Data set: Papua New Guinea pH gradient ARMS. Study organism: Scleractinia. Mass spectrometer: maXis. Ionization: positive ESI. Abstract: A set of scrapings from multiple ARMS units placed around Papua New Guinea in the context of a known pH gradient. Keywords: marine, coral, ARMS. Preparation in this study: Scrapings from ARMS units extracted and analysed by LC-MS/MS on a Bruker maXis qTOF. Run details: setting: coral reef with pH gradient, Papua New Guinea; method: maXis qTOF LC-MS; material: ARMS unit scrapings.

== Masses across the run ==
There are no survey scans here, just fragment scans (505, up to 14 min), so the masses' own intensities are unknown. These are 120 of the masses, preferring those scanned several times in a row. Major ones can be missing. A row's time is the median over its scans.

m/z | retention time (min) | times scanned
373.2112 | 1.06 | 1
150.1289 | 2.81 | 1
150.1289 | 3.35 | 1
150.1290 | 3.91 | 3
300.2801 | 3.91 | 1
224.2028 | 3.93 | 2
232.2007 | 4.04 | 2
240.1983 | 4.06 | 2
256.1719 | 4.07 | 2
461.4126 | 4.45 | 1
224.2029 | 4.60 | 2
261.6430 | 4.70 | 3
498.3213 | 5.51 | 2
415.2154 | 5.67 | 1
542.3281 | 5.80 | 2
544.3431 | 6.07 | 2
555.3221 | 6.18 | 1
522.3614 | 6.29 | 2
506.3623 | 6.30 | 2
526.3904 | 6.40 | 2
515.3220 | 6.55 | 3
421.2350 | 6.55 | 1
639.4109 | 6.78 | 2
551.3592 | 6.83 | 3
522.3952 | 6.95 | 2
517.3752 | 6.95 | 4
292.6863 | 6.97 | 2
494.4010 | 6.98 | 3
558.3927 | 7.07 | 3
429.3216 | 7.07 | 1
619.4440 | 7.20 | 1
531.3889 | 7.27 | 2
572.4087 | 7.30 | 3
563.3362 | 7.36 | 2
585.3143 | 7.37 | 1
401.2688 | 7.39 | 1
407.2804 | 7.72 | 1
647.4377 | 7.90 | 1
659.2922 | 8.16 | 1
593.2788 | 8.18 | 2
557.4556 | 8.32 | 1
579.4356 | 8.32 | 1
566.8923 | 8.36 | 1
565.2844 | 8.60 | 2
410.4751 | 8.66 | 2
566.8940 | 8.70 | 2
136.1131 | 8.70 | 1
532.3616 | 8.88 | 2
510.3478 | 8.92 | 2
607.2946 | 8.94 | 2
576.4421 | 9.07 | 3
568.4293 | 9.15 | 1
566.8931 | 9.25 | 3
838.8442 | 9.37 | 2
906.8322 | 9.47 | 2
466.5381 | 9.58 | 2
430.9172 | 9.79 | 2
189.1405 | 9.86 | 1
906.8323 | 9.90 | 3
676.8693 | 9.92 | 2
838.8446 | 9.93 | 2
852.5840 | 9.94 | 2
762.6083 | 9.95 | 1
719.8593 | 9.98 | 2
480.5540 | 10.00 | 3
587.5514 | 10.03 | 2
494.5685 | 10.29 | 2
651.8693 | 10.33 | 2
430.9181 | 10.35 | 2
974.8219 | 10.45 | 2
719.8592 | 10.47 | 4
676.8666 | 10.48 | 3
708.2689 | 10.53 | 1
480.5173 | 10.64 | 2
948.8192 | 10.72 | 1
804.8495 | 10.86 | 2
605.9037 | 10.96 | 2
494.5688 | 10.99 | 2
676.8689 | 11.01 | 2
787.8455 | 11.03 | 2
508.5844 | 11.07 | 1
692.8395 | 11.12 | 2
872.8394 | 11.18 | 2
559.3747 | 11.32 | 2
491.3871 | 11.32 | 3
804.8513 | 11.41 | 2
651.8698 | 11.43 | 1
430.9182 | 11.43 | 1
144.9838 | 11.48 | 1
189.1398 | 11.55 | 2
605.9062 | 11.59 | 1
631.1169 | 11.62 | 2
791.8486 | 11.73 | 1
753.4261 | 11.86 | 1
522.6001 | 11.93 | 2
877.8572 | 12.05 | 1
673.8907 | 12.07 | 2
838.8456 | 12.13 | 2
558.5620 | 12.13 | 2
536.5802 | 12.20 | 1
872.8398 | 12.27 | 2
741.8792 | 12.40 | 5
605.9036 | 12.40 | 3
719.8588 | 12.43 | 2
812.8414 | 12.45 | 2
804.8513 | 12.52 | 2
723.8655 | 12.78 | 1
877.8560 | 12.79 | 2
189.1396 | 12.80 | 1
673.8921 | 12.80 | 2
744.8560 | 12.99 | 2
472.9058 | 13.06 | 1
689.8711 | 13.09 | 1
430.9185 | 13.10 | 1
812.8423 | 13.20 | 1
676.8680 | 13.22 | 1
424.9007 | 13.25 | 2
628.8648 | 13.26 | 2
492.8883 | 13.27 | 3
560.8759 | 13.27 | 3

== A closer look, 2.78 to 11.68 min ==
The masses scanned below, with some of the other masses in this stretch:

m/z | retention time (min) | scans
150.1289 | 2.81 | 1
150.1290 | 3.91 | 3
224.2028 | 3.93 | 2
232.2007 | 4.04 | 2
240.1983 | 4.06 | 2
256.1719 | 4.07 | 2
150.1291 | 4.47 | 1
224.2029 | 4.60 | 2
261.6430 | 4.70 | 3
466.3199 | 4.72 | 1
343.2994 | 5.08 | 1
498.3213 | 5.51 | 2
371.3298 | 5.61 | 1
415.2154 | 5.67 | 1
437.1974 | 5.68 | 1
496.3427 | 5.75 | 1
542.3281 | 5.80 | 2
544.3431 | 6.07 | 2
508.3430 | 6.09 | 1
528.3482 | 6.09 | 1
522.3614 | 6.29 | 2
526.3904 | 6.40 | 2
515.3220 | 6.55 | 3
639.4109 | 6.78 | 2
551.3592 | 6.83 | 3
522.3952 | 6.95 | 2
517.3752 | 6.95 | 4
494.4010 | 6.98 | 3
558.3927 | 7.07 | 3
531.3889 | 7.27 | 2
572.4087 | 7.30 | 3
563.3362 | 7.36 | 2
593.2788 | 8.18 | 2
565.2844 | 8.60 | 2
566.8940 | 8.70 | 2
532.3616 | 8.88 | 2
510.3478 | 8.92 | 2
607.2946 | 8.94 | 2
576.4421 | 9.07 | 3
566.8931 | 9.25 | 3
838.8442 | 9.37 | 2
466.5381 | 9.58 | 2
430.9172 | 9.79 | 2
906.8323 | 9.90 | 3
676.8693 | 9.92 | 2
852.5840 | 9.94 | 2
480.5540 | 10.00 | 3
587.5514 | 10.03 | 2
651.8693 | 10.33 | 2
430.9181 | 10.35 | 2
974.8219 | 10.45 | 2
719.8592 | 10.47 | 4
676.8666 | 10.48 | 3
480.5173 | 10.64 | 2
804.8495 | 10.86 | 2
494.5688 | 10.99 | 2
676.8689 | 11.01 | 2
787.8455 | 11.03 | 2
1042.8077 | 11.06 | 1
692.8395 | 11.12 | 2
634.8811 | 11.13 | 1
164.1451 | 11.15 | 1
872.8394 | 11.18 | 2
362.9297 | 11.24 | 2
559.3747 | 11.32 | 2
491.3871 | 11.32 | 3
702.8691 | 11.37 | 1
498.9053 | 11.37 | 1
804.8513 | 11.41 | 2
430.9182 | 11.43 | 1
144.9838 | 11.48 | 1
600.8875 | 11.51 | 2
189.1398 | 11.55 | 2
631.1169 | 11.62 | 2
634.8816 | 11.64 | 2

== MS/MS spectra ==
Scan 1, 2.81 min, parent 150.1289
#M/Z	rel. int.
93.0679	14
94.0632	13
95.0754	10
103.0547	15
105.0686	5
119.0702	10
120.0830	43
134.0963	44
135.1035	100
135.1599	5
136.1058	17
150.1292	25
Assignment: Tentative composition C10H16N+. This scan alone may not settle the call.
Assigned peaks: m/z 150.1292 C10H16N+ precursor; m/z 134.0963 C9H12N+ loss of CH4; m/z 105.0686 C8H9+ loss of C2H7N; m/z 94.0632 C6H8N+ loss of C4H8; m/z 93.0679 C7H9+ loss of C3H7N

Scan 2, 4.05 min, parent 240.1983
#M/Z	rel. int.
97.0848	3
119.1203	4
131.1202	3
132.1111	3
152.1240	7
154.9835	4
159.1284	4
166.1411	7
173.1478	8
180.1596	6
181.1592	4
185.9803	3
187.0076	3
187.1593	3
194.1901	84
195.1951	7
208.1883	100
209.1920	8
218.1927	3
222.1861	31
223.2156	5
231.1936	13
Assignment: Tentative composition C14H26NO2+.
Assigned peaks: m/z 222.1861 C14H24NO+ loss of H2O; m/z 194.1901 C13H24N+ loss of CH2O2

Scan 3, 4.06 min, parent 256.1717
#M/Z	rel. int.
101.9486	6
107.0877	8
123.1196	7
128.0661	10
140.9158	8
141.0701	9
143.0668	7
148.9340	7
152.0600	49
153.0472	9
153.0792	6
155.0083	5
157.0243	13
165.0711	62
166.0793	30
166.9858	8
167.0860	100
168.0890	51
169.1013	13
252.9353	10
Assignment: Tentative composition C17H22NO+. This scan alone may not settle the call.

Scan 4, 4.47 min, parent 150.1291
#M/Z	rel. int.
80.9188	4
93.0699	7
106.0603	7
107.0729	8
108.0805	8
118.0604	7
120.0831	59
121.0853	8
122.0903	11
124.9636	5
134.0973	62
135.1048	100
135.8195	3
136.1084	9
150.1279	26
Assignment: Tentative composition C10H16N+. This scan alone may not settle the call.
Assigned peaks: m/z 150.1279 C10H16N+ precursor; m/z 134.0973 C9H12N+ loss of CH4; m/z 108.0805 C7H10N+ loss of C3H6; m/z 93.0699 C7H9+ loss of C3H7N

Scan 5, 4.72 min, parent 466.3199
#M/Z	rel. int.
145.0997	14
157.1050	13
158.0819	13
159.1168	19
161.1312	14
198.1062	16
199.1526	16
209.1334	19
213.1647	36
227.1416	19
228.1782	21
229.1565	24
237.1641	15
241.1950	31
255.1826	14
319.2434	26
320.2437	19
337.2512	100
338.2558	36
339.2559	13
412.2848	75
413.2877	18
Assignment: [M+H]+ of C26H43NO6; probably glycocholic acid, CC(CCC(=O)NCC(=O)O)C1CCC2C3C(O)CC4CC(O)CCC4(C)C3CC(O)C12C or a near isomer. Class: Steroids and steroid derivatives.
Assigned peaks: m/z 412.2848 C26H38NO3+ loss of 3 H2O; m/z 337.2512 C24H33O+; m/z 320.2437 C16H34NO5+; m/z 241.1950 C18H25+; m/z 237.1641 C18H21+; m/z 229.1565 C16H21O+; m/z 227.1416 C16H19O+; m/z 213.1647 C16H21+; m/z 209.1334 C16H17+; m/z 161.1312 C12H17+; m/z 159.1168 C12H15+; m/z 158.0819 C7H12NO3+; m/z 145.0997 C11H13+

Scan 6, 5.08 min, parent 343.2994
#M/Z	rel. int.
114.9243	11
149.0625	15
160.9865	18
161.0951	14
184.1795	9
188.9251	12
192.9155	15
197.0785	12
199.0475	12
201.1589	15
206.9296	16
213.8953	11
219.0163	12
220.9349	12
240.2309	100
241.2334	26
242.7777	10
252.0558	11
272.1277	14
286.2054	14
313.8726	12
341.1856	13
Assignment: Ion formula C19H39N2O3+; adduct and structure open. This scan alone may not settle the call. Some main peaks are unassigned, so the spectrum may be mixed.

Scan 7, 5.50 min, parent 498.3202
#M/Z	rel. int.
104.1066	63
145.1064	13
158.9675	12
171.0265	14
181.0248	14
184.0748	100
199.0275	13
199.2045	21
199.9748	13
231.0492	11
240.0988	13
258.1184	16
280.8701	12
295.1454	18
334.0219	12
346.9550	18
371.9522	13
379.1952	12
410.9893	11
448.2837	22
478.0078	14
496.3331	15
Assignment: Tentative composition C23H49NO8P+.
Assigned peaks: m/z 448.2837 C22H43NO6P+; m/z 199.2045 C13H27O+; m/z 181.0248 C5H10O5P+; m/z 171.0265 C7H7O5+; m/z 158.9675 CH4O7P+; m/z 104.1066 C5H14NO+

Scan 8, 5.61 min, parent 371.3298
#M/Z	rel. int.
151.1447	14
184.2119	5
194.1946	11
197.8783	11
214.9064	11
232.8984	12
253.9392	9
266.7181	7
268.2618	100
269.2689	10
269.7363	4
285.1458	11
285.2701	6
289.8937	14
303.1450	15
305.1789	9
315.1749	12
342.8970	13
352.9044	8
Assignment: Tentative composition C21H43N2O3+. This scan alone may not settle the call. Some main peaks are unassigned, so the spectrum may be mixed.

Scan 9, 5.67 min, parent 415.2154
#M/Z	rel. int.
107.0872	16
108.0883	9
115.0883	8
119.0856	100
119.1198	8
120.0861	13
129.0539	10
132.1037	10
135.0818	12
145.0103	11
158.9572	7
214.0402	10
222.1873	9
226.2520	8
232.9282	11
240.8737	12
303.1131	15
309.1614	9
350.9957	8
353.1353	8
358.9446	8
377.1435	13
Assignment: Tentative composition C24H31O6+.
Assigned peaks: m/z 353.1353 C21H21O5+; m/z 135.0818 C9H11O+; m/z 129.0539 C6H9O3+; m/z 119.0856 C9H11+

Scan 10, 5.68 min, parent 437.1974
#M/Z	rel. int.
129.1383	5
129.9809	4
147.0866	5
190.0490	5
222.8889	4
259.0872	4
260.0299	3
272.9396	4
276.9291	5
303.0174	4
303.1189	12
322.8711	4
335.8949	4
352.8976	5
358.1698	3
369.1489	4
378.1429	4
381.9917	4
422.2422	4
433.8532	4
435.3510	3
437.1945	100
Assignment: Tentative composition C24H30NaO6+. Another ion of the same compound would help confirm this.

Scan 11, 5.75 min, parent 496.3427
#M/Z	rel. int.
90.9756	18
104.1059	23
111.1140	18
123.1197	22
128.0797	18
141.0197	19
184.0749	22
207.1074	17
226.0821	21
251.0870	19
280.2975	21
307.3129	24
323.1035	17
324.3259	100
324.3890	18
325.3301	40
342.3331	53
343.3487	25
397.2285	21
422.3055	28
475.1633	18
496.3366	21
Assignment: Tentative composition C24H51NO7P+. This scan alone may not settle the call.

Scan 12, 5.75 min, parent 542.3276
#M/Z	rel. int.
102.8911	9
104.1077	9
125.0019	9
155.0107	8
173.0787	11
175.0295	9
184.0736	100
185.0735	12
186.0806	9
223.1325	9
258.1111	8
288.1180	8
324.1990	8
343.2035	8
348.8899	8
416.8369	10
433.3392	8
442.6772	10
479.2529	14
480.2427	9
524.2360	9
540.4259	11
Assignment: A weak lead: LPC 20:5, C28H48NO7P, [M+H]+.
Assigned peaks: m/z 479.2529 C26H40O6P+; m/z 343.2035 C18H32O4P+; m/z 288.1180 C9H23NO7P+; m/z 223.1325 C13H19O3+; m/z 173.0787 C8H13O4+; m/z 104.1077 C5H14NO+

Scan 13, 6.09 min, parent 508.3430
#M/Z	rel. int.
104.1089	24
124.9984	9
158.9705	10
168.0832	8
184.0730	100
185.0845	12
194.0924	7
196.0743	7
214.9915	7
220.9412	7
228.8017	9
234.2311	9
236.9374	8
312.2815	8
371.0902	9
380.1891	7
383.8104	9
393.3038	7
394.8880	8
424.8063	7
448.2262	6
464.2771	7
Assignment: A weak lead: LPC 17:1, C25H50NO7P, [M+H]+.
Assigned peaks: m/z 464.2771 C22H43NO7P+ loss of C3H8; m/z 194.0924 C7H17NO3P+; m/z 124.9984 C2H6O4P+

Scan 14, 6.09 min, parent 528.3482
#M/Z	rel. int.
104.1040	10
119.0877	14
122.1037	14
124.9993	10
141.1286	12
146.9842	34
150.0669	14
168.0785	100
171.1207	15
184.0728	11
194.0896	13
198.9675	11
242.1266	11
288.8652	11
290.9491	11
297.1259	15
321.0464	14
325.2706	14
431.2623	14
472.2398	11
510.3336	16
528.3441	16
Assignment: Tentative composition C28H51NO6P+. This scan alone may not settle the call.
Assigned peaks: m/z 528.3441 C28H51NO6P+ precursor; m/z 510.3336 C28H49NO5P+ loss of H2O; m/z 325.2706 C20H37O3+; m/z 297.1259 C15H22O4P+; m/z 184.0728 C5H15NO4P+; m/z 146.9842 C4H4O4P+; m/z 141.1286 C9H17O+; m/z 124.9993 C2H6O4P+

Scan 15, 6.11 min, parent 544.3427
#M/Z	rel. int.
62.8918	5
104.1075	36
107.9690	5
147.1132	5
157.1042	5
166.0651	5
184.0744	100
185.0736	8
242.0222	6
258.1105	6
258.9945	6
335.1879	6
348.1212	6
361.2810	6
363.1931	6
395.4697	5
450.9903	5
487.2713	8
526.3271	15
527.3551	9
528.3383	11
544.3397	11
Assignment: Probably LPC 20:4, C28H50NO7P, as [M+H]+.
Assigned peaks: m/z 544.3397 C28H51NO7P+ precursor; m/z 526.3271 C28H49NO6P+ loss of H2O; m/z 363.1931 C17H32O6P+; m/z 348.1212 C14H23NO7P+; m/z 166.0651 C12H8N+; m/z 104.1075 C5H14NO+

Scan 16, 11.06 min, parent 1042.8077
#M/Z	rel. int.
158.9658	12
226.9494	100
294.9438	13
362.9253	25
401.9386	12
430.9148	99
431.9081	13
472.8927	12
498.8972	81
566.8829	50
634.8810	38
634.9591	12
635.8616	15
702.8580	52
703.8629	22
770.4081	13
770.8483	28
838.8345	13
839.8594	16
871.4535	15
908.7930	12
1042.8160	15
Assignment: Reads as salt cluster ion.

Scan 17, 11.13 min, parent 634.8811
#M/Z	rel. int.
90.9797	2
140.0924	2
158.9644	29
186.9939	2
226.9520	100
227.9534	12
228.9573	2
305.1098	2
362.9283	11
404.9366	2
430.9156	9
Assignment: Reads as salt cluster ion.

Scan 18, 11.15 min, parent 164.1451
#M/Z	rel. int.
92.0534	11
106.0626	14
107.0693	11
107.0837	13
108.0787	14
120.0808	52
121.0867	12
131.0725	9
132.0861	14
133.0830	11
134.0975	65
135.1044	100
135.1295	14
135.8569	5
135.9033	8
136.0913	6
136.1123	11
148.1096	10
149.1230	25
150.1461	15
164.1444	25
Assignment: Likely formula C11H17N ([M+H]+, ion C11H18N+). This scan alone may not settle the call.
Assigned peaks: m/z 164.1444 C11H18N+ precursor; m/z 136.1123 C9H14N+ loss of C2H4; m/z 134.0975 C9H12N+ loss of C2H6; m/z 120.0808 C8H10N+ loss of C3H8; m/z 108.0787 C7H10N+ loss of C4H8; m/z 107.0837 C8H11+ loss of C3H7N

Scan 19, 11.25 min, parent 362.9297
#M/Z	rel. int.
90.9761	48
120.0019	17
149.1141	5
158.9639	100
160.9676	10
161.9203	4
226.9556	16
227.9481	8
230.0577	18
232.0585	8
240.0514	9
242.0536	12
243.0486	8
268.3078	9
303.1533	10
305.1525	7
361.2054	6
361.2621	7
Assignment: Reads as salt cluster ion.

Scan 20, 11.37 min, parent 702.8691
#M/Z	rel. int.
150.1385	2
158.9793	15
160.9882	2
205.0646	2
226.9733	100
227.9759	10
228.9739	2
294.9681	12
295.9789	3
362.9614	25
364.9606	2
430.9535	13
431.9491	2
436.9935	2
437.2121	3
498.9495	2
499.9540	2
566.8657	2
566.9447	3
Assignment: Reads as salt cluster ion (C10H6O16F6Na9+). This scan alone may not settle the call.

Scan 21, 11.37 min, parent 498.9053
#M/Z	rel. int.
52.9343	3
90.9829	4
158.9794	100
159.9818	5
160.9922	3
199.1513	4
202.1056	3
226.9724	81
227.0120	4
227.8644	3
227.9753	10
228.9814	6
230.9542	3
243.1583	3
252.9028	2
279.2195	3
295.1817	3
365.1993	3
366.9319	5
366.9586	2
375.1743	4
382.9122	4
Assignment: Reads as salt cluster ion.

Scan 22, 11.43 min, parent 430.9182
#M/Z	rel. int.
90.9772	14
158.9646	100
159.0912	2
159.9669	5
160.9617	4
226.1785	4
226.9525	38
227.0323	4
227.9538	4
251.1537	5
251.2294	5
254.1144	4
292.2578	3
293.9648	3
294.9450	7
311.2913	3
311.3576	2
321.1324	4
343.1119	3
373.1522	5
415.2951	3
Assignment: Reads as inorganic or metal-containing ion.

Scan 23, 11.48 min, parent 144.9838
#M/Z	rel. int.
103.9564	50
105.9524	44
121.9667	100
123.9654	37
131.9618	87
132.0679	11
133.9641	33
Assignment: Reads as inorganic or metal-containing ion.

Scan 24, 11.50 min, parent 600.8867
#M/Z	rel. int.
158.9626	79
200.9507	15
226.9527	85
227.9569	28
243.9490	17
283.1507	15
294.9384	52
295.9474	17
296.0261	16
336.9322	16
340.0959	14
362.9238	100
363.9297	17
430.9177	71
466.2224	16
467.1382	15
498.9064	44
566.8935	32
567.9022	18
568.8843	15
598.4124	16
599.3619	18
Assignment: Reads as inorganic or metal-containing ion. This scan alone may not settle the call.

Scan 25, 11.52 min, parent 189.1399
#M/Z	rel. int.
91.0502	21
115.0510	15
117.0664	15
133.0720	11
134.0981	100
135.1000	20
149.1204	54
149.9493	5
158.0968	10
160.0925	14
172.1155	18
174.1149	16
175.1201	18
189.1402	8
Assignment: Tentative composition C12H17N2+. This scan alone may not settle the call. Some main peaks are unassigned, so the spectrum may be mixed.

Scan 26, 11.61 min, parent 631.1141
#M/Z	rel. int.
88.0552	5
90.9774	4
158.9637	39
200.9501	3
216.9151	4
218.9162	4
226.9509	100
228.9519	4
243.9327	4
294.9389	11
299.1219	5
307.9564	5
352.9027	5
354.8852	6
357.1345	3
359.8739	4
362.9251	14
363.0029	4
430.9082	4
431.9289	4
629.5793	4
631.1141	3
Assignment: Reads as inorganic or metal-containing ion. This scan alone may not settle the call.

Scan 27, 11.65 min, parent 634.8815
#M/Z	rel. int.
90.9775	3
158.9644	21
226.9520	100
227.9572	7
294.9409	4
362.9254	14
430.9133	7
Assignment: Reads as inorganic or metal-containing ion.

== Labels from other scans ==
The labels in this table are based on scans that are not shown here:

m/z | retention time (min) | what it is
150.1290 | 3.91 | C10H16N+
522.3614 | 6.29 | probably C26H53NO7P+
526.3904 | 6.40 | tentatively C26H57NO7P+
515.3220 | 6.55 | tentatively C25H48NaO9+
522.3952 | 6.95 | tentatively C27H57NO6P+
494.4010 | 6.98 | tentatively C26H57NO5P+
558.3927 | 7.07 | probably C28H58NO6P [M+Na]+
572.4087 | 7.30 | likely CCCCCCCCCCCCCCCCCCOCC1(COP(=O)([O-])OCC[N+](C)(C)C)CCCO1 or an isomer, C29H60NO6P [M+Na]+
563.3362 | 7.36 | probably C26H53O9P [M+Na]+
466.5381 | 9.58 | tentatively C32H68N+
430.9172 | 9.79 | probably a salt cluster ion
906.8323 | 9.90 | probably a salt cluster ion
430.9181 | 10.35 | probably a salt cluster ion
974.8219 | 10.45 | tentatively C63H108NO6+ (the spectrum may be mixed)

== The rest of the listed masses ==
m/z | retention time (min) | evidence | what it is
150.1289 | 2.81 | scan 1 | tentatively C10H16N+
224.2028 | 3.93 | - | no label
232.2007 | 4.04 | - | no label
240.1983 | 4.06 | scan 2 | tentatively C14H26NO2+
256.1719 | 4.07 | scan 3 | tentatively C17H22NO+
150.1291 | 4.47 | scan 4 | tentatively C10H16N+
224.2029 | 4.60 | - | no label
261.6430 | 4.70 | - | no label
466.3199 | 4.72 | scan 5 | likely glycocholic acid or an isomer, C26H43NO6 [M+H]+
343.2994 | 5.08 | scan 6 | probably C19H39N2O3+ (the spectrum may be mixed)
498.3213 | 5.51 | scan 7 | tentatively C23H49NO8P+
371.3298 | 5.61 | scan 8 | tentatively C21H43N2O3+ (the spectrum may be mixed)
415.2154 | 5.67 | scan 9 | tentatively C24H31O6+
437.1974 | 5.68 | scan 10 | tentatively C24H30NaO6+
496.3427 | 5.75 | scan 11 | tentatively C24H51NO7P+
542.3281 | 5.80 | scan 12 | tentatively LPC 20:5, C28H48NO7P [M+H]+
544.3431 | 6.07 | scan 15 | likely LPC 20:4, C28H50NO7P [M+H]+
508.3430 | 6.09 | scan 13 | tentatively LPC 17:1, C25H50NO7P [M+H]+
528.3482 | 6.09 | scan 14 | tentatively C28H51NO6P+
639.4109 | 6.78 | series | likely an ethoxylated polymer, in a series with steps of C2H4O
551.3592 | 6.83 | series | likely an ethoxylated polymer, in a series with steps of C2H4O
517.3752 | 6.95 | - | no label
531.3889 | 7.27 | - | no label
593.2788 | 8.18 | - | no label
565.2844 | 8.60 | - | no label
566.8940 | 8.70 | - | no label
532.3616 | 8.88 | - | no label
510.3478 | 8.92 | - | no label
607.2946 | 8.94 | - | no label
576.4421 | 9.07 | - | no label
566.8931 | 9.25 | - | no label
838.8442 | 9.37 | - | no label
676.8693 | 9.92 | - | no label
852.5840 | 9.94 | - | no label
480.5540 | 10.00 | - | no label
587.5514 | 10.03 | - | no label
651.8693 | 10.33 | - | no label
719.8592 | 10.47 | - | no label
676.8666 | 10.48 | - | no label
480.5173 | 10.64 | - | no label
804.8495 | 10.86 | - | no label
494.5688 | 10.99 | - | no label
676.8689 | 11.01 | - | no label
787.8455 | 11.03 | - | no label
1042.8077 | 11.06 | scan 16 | probably a salt cluster ion
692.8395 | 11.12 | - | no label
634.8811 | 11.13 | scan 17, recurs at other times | probably a salt cluster ion (perhaps background, or a peak's tail)
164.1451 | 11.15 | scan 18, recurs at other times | probably C11H17N [M+H]+ (perhaps background, or a peak's tail)
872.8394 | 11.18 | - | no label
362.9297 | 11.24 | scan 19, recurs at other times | probably a salt cluster ion (perhaps background, or a peak's tail)
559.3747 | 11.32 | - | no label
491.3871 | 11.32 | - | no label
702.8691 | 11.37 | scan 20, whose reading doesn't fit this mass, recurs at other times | no label (perhaps background, or a peak's tail)
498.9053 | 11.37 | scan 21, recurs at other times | probably a salt cluster ion (perhaps background, or a peak's tail)
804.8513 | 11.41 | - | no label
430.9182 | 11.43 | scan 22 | probably an inorganic or metal-containing ion
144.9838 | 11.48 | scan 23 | probably an inorganic or metal-containing ion
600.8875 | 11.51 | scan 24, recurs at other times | probably an inorganic or metal-containing ion (perhaps background, or a peak's tail)
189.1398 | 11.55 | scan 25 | tentatively C12H17N2+ (the spectrum may be mixed)
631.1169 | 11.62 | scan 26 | probably an inorganic or metal-containing ion
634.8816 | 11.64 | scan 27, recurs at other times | probably an inorganic or metal-containing ion (perhaps background, or a peak's tail)